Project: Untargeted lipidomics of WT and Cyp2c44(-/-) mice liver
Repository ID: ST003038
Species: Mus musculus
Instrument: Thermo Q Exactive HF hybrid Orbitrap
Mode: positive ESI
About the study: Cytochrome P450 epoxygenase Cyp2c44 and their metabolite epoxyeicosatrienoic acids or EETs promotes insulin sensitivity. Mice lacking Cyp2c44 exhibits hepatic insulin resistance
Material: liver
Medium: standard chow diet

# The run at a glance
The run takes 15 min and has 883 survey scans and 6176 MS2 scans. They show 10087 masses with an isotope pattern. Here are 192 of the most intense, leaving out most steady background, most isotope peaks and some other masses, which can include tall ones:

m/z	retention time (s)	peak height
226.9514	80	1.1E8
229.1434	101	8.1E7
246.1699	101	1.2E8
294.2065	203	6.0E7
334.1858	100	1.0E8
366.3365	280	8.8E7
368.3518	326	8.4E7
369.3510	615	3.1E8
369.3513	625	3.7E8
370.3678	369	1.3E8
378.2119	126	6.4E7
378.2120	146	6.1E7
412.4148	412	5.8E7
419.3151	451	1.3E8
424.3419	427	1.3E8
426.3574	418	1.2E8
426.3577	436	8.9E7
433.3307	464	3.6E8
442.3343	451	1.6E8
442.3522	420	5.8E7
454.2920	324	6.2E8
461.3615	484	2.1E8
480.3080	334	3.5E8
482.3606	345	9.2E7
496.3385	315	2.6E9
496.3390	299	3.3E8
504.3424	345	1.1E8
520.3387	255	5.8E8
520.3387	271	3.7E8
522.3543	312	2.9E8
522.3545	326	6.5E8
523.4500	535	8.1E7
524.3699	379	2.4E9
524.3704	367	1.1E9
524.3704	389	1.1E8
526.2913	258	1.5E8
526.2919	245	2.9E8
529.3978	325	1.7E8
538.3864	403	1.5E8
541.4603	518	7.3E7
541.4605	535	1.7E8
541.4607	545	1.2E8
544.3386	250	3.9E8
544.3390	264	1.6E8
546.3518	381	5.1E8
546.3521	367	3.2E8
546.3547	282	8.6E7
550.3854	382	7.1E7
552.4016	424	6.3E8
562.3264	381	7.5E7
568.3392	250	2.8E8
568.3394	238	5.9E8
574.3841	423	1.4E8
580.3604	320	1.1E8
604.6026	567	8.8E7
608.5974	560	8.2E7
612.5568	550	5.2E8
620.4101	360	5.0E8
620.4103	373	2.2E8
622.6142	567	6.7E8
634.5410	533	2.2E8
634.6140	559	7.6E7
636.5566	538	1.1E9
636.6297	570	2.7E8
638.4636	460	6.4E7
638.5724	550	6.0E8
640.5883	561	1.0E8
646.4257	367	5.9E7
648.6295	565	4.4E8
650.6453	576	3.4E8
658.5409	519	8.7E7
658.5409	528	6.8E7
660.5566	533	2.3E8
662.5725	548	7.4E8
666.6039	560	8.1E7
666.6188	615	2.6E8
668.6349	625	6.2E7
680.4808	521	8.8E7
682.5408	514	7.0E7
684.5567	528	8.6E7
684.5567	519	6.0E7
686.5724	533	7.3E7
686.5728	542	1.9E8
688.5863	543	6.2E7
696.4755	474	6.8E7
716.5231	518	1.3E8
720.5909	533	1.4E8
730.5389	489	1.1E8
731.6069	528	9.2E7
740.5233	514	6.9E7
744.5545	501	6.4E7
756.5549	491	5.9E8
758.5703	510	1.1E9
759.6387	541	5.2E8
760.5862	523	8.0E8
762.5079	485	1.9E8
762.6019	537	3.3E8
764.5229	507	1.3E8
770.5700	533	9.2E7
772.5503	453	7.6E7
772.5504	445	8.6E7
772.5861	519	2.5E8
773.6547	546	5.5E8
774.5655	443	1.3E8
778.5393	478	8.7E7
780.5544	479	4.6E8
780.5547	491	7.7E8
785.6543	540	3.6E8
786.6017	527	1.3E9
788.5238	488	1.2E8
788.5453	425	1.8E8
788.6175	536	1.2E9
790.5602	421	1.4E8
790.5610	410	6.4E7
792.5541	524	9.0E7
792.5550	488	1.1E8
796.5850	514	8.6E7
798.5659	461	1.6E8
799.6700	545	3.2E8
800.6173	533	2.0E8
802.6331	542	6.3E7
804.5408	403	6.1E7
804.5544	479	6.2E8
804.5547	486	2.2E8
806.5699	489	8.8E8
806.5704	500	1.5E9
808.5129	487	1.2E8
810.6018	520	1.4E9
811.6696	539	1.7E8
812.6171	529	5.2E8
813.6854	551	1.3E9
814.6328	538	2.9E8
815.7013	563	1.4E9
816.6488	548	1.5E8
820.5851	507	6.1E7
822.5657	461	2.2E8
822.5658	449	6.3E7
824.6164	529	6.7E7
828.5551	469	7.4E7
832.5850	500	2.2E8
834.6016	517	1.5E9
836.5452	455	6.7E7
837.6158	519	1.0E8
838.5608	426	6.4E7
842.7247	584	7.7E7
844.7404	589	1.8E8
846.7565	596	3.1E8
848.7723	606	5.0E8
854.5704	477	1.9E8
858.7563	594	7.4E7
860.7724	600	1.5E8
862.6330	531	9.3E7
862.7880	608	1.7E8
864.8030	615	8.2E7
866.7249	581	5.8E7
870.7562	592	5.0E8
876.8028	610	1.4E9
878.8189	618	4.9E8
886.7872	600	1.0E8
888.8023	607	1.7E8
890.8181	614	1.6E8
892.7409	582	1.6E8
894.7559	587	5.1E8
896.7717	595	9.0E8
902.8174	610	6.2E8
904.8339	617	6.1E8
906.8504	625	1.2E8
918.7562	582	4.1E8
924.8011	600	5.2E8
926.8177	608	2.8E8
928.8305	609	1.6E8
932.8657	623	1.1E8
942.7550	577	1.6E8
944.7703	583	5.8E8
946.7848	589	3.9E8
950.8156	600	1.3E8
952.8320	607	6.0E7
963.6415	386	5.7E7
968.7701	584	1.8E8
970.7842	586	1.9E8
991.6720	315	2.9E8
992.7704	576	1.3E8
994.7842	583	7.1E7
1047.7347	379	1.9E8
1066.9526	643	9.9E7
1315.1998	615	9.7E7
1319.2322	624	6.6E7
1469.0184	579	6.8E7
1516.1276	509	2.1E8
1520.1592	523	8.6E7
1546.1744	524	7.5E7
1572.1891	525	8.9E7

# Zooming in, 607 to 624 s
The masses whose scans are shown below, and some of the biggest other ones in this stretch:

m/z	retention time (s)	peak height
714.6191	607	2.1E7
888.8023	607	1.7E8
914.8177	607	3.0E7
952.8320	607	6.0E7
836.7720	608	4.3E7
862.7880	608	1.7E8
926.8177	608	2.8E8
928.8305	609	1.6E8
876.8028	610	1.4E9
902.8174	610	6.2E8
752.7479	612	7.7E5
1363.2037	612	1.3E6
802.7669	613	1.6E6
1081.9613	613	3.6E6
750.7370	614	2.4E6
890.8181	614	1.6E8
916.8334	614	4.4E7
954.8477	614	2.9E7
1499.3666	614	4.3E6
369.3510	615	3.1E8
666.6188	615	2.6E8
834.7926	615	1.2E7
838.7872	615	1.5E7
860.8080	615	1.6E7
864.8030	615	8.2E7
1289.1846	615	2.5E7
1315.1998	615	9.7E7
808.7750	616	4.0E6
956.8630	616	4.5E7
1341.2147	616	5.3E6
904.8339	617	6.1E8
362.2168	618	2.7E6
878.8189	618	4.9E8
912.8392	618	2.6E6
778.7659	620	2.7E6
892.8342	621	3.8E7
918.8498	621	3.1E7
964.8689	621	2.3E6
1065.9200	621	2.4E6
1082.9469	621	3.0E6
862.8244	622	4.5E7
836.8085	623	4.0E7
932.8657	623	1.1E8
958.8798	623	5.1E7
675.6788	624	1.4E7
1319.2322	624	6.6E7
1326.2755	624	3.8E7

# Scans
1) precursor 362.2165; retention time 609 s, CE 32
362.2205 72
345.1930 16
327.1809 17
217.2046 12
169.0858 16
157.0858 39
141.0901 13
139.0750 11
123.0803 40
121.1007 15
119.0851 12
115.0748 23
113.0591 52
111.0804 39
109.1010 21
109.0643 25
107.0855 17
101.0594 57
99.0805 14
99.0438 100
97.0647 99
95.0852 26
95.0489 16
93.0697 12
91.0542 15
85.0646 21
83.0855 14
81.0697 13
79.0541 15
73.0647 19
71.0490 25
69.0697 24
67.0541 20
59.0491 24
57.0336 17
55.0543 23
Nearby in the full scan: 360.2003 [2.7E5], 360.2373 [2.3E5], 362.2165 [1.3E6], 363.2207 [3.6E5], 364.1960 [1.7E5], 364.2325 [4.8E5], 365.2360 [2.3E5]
Candidate ion formulas, none certain: C17H32NO7+, score 0.89. Top candidate: [M+NH4]+ of C17H28O7. Assuming C17H32NO7+: fragments: 327.1809 C17H27O6+, 169.0858 C9H13O3+, 157.0858 C8H13O3+, 141.0901 C8H13O2+, 139.0750 C8H11O2+, 119.0851 C9H11+, 115.0748 C6H11O2+, 113.0591 C6H9O2+, 111.0804 C7H11O+, 109.1010 C8H13+, 109.0643 C7H9O+, 107.0855 C8H11+, 101.0594 C5H9O2+, 99.0805 C6H11O+, 99.0438 C5H7O2+, 97.0647 C6H9O+, 95.0852 C7H11+, 95.0489 C6H7O+, 93.0697 C7H9+, 91.0542 C7H7+, 85.0646 C5H9O+, 83.0855 C6H11+, 81.0697 C6H9+, 79.0541 C6H7+, 73.0647 C4H9O+, 71.0490 C4H7O+, 69.0697 C5H9+, 67.0541 C5H7+, 59.0491 C3H7O+, 57.0336 C3H5O+, 55.0543 C4H7+. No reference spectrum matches.

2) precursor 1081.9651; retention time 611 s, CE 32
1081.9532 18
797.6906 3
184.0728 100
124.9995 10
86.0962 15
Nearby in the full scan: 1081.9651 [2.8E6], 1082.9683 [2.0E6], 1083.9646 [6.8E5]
C65H130N2O7P+; most likely C65H129N2O7P as [M+H]+. No structure assigned. (p = 0.71).
Peak formulas, by exact mass: m/z 1081.9532 precursor; m/z 184.0728 C5H15NO4P+; m/z 124.9995 C2H6O4P+; m/z 86.0962 C5H12N+

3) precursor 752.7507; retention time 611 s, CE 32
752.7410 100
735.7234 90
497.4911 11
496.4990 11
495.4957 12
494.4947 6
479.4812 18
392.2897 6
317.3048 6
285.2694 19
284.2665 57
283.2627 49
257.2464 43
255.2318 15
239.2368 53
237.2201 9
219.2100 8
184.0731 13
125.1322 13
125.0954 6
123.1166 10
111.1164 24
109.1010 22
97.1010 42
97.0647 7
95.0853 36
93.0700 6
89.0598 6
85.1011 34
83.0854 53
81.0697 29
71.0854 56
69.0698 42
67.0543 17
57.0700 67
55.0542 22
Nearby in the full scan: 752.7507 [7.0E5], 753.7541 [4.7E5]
Losses from the precursor: NH3 to 735.7234. Small ions: 125.1322 C9H17+, 111.1164 C8H15+, 109.1010 C8H13+, 97.1010 C7H13+, 95.0853 C7H11+, 93.0700 C7H9+, 89.0598 C4H9O2+, 85.1011 C6H13+, 83.0854 C6H11+, 81.0697 C6H9+, 71.0854 C5H11+, 69.0698 C5H9+, 67.0543 C5H7+, 57.0700 C4H9+, 55.0542 C4H7+. No confident formula. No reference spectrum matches.

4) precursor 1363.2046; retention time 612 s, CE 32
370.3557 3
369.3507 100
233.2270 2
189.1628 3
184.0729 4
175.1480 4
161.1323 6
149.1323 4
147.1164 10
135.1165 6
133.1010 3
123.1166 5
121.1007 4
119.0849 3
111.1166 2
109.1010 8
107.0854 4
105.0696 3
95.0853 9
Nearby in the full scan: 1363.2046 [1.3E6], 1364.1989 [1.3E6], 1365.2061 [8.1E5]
Probably CE 20:4, C47H76O2, as [2M+NH4]+. This ion alone may not settle the call. (p = 0.78).
Peak formulas, by exact mass: m/z 369.3507 C27H45+; m/z 161.1323 C12H17+; m/z 147.1164 C11H15+; m/z 135.1165 C10H15+; m/z 109.1010 C8H13+; m/z 95.0853 C7H11+

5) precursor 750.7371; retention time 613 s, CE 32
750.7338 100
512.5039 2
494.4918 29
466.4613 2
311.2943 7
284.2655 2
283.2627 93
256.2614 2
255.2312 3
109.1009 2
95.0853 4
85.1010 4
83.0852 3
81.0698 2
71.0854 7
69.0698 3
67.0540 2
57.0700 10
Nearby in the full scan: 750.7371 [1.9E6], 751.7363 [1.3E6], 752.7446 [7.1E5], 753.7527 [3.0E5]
Small ions: 71.0854 C5H11+, 57.0700 C4H9+. Candidate ion formulas, none certain: C48H96NO4+, score 0.19. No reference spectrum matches.

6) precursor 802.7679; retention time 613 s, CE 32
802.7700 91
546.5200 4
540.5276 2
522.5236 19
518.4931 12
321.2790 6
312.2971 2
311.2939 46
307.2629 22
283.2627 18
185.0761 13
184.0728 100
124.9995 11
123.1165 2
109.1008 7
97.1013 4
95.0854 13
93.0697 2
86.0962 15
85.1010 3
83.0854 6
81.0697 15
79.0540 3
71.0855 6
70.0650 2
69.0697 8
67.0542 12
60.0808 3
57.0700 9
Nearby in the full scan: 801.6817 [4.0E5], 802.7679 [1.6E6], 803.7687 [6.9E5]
Small ions: 109.1008 C8H13+, 95.0854 C7H11+, 86.0962 C5H12N+, 83.0854 C6H11+, 81.0697 C6H9+, 71.0855 C5H11+, 69.0697 C5H9+, 67.0542 C5H7+, 57.0700 C4H9+. No confident formula. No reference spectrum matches.

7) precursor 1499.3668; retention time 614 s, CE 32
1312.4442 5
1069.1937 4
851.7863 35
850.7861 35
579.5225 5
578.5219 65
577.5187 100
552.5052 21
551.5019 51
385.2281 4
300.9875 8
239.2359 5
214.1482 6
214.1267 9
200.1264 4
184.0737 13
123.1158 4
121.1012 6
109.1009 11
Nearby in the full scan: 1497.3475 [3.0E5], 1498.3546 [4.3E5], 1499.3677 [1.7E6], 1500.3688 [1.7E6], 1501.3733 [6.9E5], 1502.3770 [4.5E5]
Small ions: 109.1009 C8H13+. No confident formula. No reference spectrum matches.

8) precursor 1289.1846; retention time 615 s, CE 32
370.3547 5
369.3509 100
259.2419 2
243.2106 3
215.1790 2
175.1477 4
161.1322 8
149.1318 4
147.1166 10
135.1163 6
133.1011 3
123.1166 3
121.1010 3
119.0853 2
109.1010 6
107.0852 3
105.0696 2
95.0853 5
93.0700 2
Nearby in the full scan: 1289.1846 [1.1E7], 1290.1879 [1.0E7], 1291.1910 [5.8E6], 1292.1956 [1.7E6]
Small ions: 161.1322 C12H17+, 147.1166 C11H15+, 135.1163 C10H15+, 109.1010 C8H13+, 95.0853 C7H11+. No confident formula. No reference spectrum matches.

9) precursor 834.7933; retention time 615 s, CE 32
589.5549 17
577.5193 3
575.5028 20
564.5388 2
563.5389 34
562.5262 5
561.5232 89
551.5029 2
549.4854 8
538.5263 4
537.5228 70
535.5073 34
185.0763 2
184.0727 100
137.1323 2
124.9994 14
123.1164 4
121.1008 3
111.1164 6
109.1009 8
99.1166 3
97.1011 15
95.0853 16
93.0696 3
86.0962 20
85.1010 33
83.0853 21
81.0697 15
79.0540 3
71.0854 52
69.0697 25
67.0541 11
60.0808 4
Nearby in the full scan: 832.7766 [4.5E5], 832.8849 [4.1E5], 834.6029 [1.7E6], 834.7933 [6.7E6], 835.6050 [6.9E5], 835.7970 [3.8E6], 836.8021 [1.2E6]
Small ions: 111.1164 C8H15+, 109.1009 C8H13+, 97.1011 C7H13+, 95.0853 C7H11+, 86.0962 C5H12N+, 85.1010 C6H13+, 83.0853 C6H11+, 81.0697 C6H9+, 71.0854 C5H11+, 69.0697 C5H9+, 67.0541 C5H7+. No confident formula. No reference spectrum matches.

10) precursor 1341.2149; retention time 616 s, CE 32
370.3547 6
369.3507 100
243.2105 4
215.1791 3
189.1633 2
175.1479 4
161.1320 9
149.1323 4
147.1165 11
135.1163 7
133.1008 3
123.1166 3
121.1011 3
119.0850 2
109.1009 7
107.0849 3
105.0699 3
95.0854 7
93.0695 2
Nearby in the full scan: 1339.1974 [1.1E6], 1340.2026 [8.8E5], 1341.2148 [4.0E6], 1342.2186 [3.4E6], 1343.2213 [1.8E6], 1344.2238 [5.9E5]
Small ions: 161.1320 C12H17+, 147.1165 C11H15+, 135.1163 C10H15+, 109.1009 C8H13+, 95.0854 C7H11+. No confident formula. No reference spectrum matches.

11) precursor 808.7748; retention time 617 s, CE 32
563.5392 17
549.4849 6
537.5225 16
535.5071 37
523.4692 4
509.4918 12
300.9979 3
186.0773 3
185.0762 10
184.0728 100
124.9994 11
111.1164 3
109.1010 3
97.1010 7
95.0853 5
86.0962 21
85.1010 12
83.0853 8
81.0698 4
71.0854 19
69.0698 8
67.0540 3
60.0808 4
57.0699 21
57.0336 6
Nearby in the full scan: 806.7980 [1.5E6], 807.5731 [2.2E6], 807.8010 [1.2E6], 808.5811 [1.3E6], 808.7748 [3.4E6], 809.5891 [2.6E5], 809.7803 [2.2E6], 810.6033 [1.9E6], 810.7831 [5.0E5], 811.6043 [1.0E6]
Small ions: 97.1010 C7H13+, 95.0853 C7H11+, 86.0962 C5H12N+, 85.1010 C6H13+, 83.0853 C6H11+, 71.0854 C5H11+, 69.0698 C5H9+, 57.0699 C4H9+, 57.0336 C3H5O+. No confident formula. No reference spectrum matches.

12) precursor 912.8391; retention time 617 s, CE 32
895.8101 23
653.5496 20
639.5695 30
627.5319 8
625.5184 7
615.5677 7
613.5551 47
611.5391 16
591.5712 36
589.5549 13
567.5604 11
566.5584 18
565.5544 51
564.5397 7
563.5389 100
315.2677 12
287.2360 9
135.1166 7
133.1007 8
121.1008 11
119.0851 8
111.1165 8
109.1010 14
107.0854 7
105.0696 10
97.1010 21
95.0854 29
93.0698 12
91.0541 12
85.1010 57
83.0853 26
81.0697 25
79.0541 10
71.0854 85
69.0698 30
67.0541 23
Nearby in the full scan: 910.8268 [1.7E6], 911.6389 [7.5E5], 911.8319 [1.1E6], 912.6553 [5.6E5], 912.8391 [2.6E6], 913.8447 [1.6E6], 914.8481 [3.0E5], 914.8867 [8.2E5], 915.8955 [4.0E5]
C59H110NO5+; most likely C59H106O5 as [M+NH4]+. No structure assigned. (p = 0.92). Class: Glycerolipids. This scan alone may not settle the call.
Peak formulas, by exact mass: m/z 895.8101 C59H107O5+ loss of NH3; m/z 639.5695 C43H75O3+; m/z 627.5319 C41H71O4+; m/z 615.5677 C41H75O3+; m/z 613.5551 C41H73O3+; m/z 611.5391 C41H71O3+; m/z 591.5712 C39H75O3+; m/z 589.5549 C39H73O3+; m/z 565.5544 C37H73O3+; m/z 563.5389 C37H71O3+; m/z 315.2677 C22H35O+; m/z 287.2360 C20H31O+; m/z 135.1166 C10H15+; m/z 133.1007 C10H13+; m/z 119.0851 C9H11+; m/z 111.1165 C8H15+; m/z 109.1010 C8H13+; m/z 107.0854 C8H11+; m/z 105.0696 C8H9+; m/z 97.1010 C7H13+; m/z 95.0854 C7H11+; m/z 93.0698 C7H9+; m/z 91.0541 C7H7+; m/z 85.1010 C6H13+; m/z 83.0853 C6H11+; m/z 81.0697 C6H9+; m/z 79.0541 C6H7+; m/z 71.0854 C5H11+; m/z 69.0698 C5H9+; m/z 67.0541 C5H7+

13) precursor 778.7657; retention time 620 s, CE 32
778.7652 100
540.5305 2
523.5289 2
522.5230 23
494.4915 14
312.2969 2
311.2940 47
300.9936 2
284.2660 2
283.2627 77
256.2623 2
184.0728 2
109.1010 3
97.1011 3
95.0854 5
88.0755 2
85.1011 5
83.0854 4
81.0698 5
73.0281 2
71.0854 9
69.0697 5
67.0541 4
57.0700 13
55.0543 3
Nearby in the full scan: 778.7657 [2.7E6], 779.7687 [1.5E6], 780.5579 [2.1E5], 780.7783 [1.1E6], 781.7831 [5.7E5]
Tentative composition C50H100NO4+. (p = 0.76).
Peak formulas, by exact mass: m/z 778.7652 precursor; m/z 522.5230 C34H68NO2+; m/z 494.4915 C32H64NO2+; m/z 311.2940 C20H39O2+; m/z 283.2627 C18H35O2+; m/z 95.0854 C7H11+; m/z 85.1011 C6H13+; m/z 83.0854 C6H11+; m/z 81.0698 C6H9+; m/z 71.0854 C5H11+; m/z 69.0697 C5H9+; m/z 67.0541 C5H7+; m/z 57.0700 C4H9+

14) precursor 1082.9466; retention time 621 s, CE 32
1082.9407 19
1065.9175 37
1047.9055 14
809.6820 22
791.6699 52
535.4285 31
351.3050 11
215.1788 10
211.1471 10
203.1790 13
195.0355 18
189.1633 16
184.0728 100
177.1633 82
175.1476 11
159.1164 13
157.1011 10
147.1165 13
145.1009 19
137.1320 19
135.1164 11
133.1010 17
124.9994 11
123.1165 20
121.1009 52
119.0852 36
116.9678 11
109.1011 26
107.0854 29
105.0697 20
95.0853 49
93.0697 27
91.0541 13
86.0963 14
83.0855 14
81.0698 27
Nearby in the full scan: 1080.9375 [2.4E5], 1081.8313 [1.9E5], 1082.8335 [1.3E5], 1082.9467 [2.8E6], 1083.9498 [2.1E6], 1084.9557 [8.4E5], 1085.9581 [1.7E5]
Losses from the precursor: NH3 to 1065.9175, H2O + NH3 to 1047.9055. Small ions: 159.1164 C12H15+, 157.1011 C12H13+, 147.1165 C11H15+, 145.1009 C11H13+, 137.1320 C10H17+, 135.1164 C10H15+, 133.1010 C10H13+, 119.0852 C9H11+, 109.1011 C8H13+, 107.0854 C8H11+, 105.0697 C8H9+, 95.0853 C7H11+, 93.0697 C7H9+, 91.0541 C7H7+, 86.0963 C5H12N+, 83.0855 C6H11+, 81.0698 C6H9+. No confident formula. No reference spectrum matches.

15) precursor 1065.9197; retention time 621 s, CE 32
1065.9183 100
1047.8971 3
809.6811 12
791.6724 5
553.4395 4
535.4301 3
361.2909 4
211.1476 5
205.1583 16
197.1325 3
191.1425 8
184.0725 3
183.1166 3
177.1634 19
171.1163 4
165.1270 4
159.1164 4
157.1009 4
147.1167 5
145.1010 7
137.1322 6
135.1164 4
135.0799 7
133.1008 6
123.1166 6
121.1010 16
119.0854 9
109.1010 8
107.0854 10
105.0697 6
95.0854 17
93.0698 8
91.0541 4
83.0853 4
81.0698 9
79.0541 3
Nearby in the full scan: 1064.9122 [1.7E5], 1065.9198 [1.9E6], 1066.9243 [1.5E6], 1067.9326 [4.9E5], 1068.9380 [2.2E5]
Small ions: 171.1163 C13H15+, 159.1164 C12H15+, 157.1009 C12H13+, 147.1167 C11H15+, 145.1010 C11H13+, 137.1322 C10H17+, 135.1164 C10H15+, 133.1008 C10H13+, 119.0854 C9H11+, 109.1010 C8H13+, 107.0854 C8H11+, 105.0697 C8H9+, 95.0854 C7H11+, 93.0698 C7H9+, 91.0541 C7H7+, 83.0853 C6H11+, 81.0698 C6H9+, 79.0541 C6H7+. Commonly read as 91.0541 (benzyl or tropylium), though other structures fit. No confident formula. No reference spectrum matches.

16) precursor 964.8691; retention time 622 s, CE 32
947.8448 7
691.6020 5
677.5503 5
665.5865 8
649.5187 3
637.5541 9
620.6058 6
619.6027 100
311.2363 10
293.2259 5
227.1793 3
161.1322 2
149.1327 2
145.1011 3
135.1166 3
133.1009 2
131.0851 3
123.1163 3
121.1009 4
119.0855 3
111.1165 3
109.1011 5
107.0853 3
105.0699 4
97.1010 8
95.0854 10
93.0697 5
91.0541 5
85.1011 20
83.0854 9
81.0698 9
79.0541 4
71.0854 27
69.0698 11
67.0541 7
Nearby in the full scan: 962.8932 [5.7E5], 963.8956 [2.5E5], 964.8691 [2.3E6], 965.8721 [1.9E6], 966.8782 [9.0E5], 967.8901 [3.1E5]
Tentative composition C63H114NO5+.
Peak formulas, by exact mass: m/z 947.8448 C63H111O5+ loss of NH3; m/z 691.6020 C47H79O3+; m/z 665.5865 C45H77O3+; m/z 637.5541 C43H73O3+; m/z 619.6027 C41H79O3+; m/z 311.2363 C22H31O+; m/z 293.2259 C22H29+; m/z 109.1011 C8H13+; m/z 97.1010 C7H13+; m/z 95.0854 C7H11+; m/z 93.0697 C7H9+; m/z 91.0541 C7H7+; m/z 85.1011 C6H13+; m/z 83.0854 C6H11+; m/z 81.0698 C6H9+; m/z 71.0854 C5H11+; m/z 69.0698 C5H9+; m/z 67.0541 C5H7+

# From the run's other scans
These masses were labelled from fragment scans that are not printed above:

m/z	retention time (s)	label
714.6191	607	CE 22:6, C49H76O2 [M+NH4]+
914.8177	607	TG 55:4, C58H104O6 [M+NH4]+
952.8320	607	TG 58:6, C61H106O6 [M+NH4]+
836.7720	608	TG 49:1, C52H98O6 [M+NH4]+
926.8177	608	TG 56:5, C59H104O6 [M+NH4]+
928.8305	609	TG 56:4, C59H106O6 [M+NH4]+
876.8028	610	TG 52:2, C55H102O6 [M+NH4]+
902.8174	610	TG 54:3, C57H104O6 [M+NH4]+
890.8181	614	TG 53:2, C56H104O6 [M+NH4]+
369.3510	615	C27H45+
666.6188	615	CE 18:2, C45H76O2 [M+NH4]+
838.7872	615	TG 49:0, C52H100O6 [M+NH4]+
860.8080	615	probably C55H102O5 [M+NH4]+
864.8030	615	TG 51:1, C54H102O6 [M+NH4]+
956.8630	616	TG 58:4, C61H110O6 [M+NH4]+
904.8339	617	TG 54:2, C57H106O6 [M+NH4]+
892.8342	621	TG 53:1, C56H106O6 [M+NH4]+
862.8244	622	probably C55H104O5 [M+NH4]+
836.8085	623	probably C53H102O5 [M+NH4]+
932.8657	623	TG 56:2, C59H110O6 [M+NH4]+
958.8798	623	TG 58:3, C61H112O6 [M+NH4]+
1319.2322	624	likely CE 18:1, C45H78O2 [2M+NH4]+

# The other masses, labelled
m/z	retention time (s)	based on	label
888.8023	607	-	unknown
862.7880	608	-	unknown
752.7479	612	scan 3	unknown
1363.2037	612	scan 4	likely CE 20:4, C47H76O2 [2M+NH4]+
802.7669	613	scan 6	unknown
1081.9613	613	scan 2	probably C65H129N2O7P [M+H]+
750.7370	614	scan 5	unknown
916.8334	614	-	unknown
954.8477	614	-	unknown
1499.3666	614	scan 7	unknown
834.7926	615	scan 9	unknown
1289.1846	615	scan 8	unknown
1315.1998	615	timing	probably [2M+NH4]+ of the molecule that gives 666.6188 (CE 18:2)
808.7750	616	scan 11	unknown
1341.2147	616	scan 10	unknown
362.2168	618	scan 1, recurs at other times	unknown (perhaps background, or a peak's tail)
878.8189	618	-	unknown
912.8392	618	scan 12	probably C59H106O5 [M+NH4]+
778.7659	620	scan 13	tentatively C50H100NO4+
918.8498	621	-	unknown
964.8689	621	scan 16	tentatively C63H114NO5+
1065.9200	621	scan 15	unknown
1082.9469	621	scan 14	unknown
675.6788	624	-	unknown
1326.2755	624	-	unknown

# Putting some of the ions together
- At 615 s, 2 masses probably come from one molecule, CE 18:2 (C45H76O2): 666.6188 [M+NH4]+ and 1315.1998 [2M+NH4]+.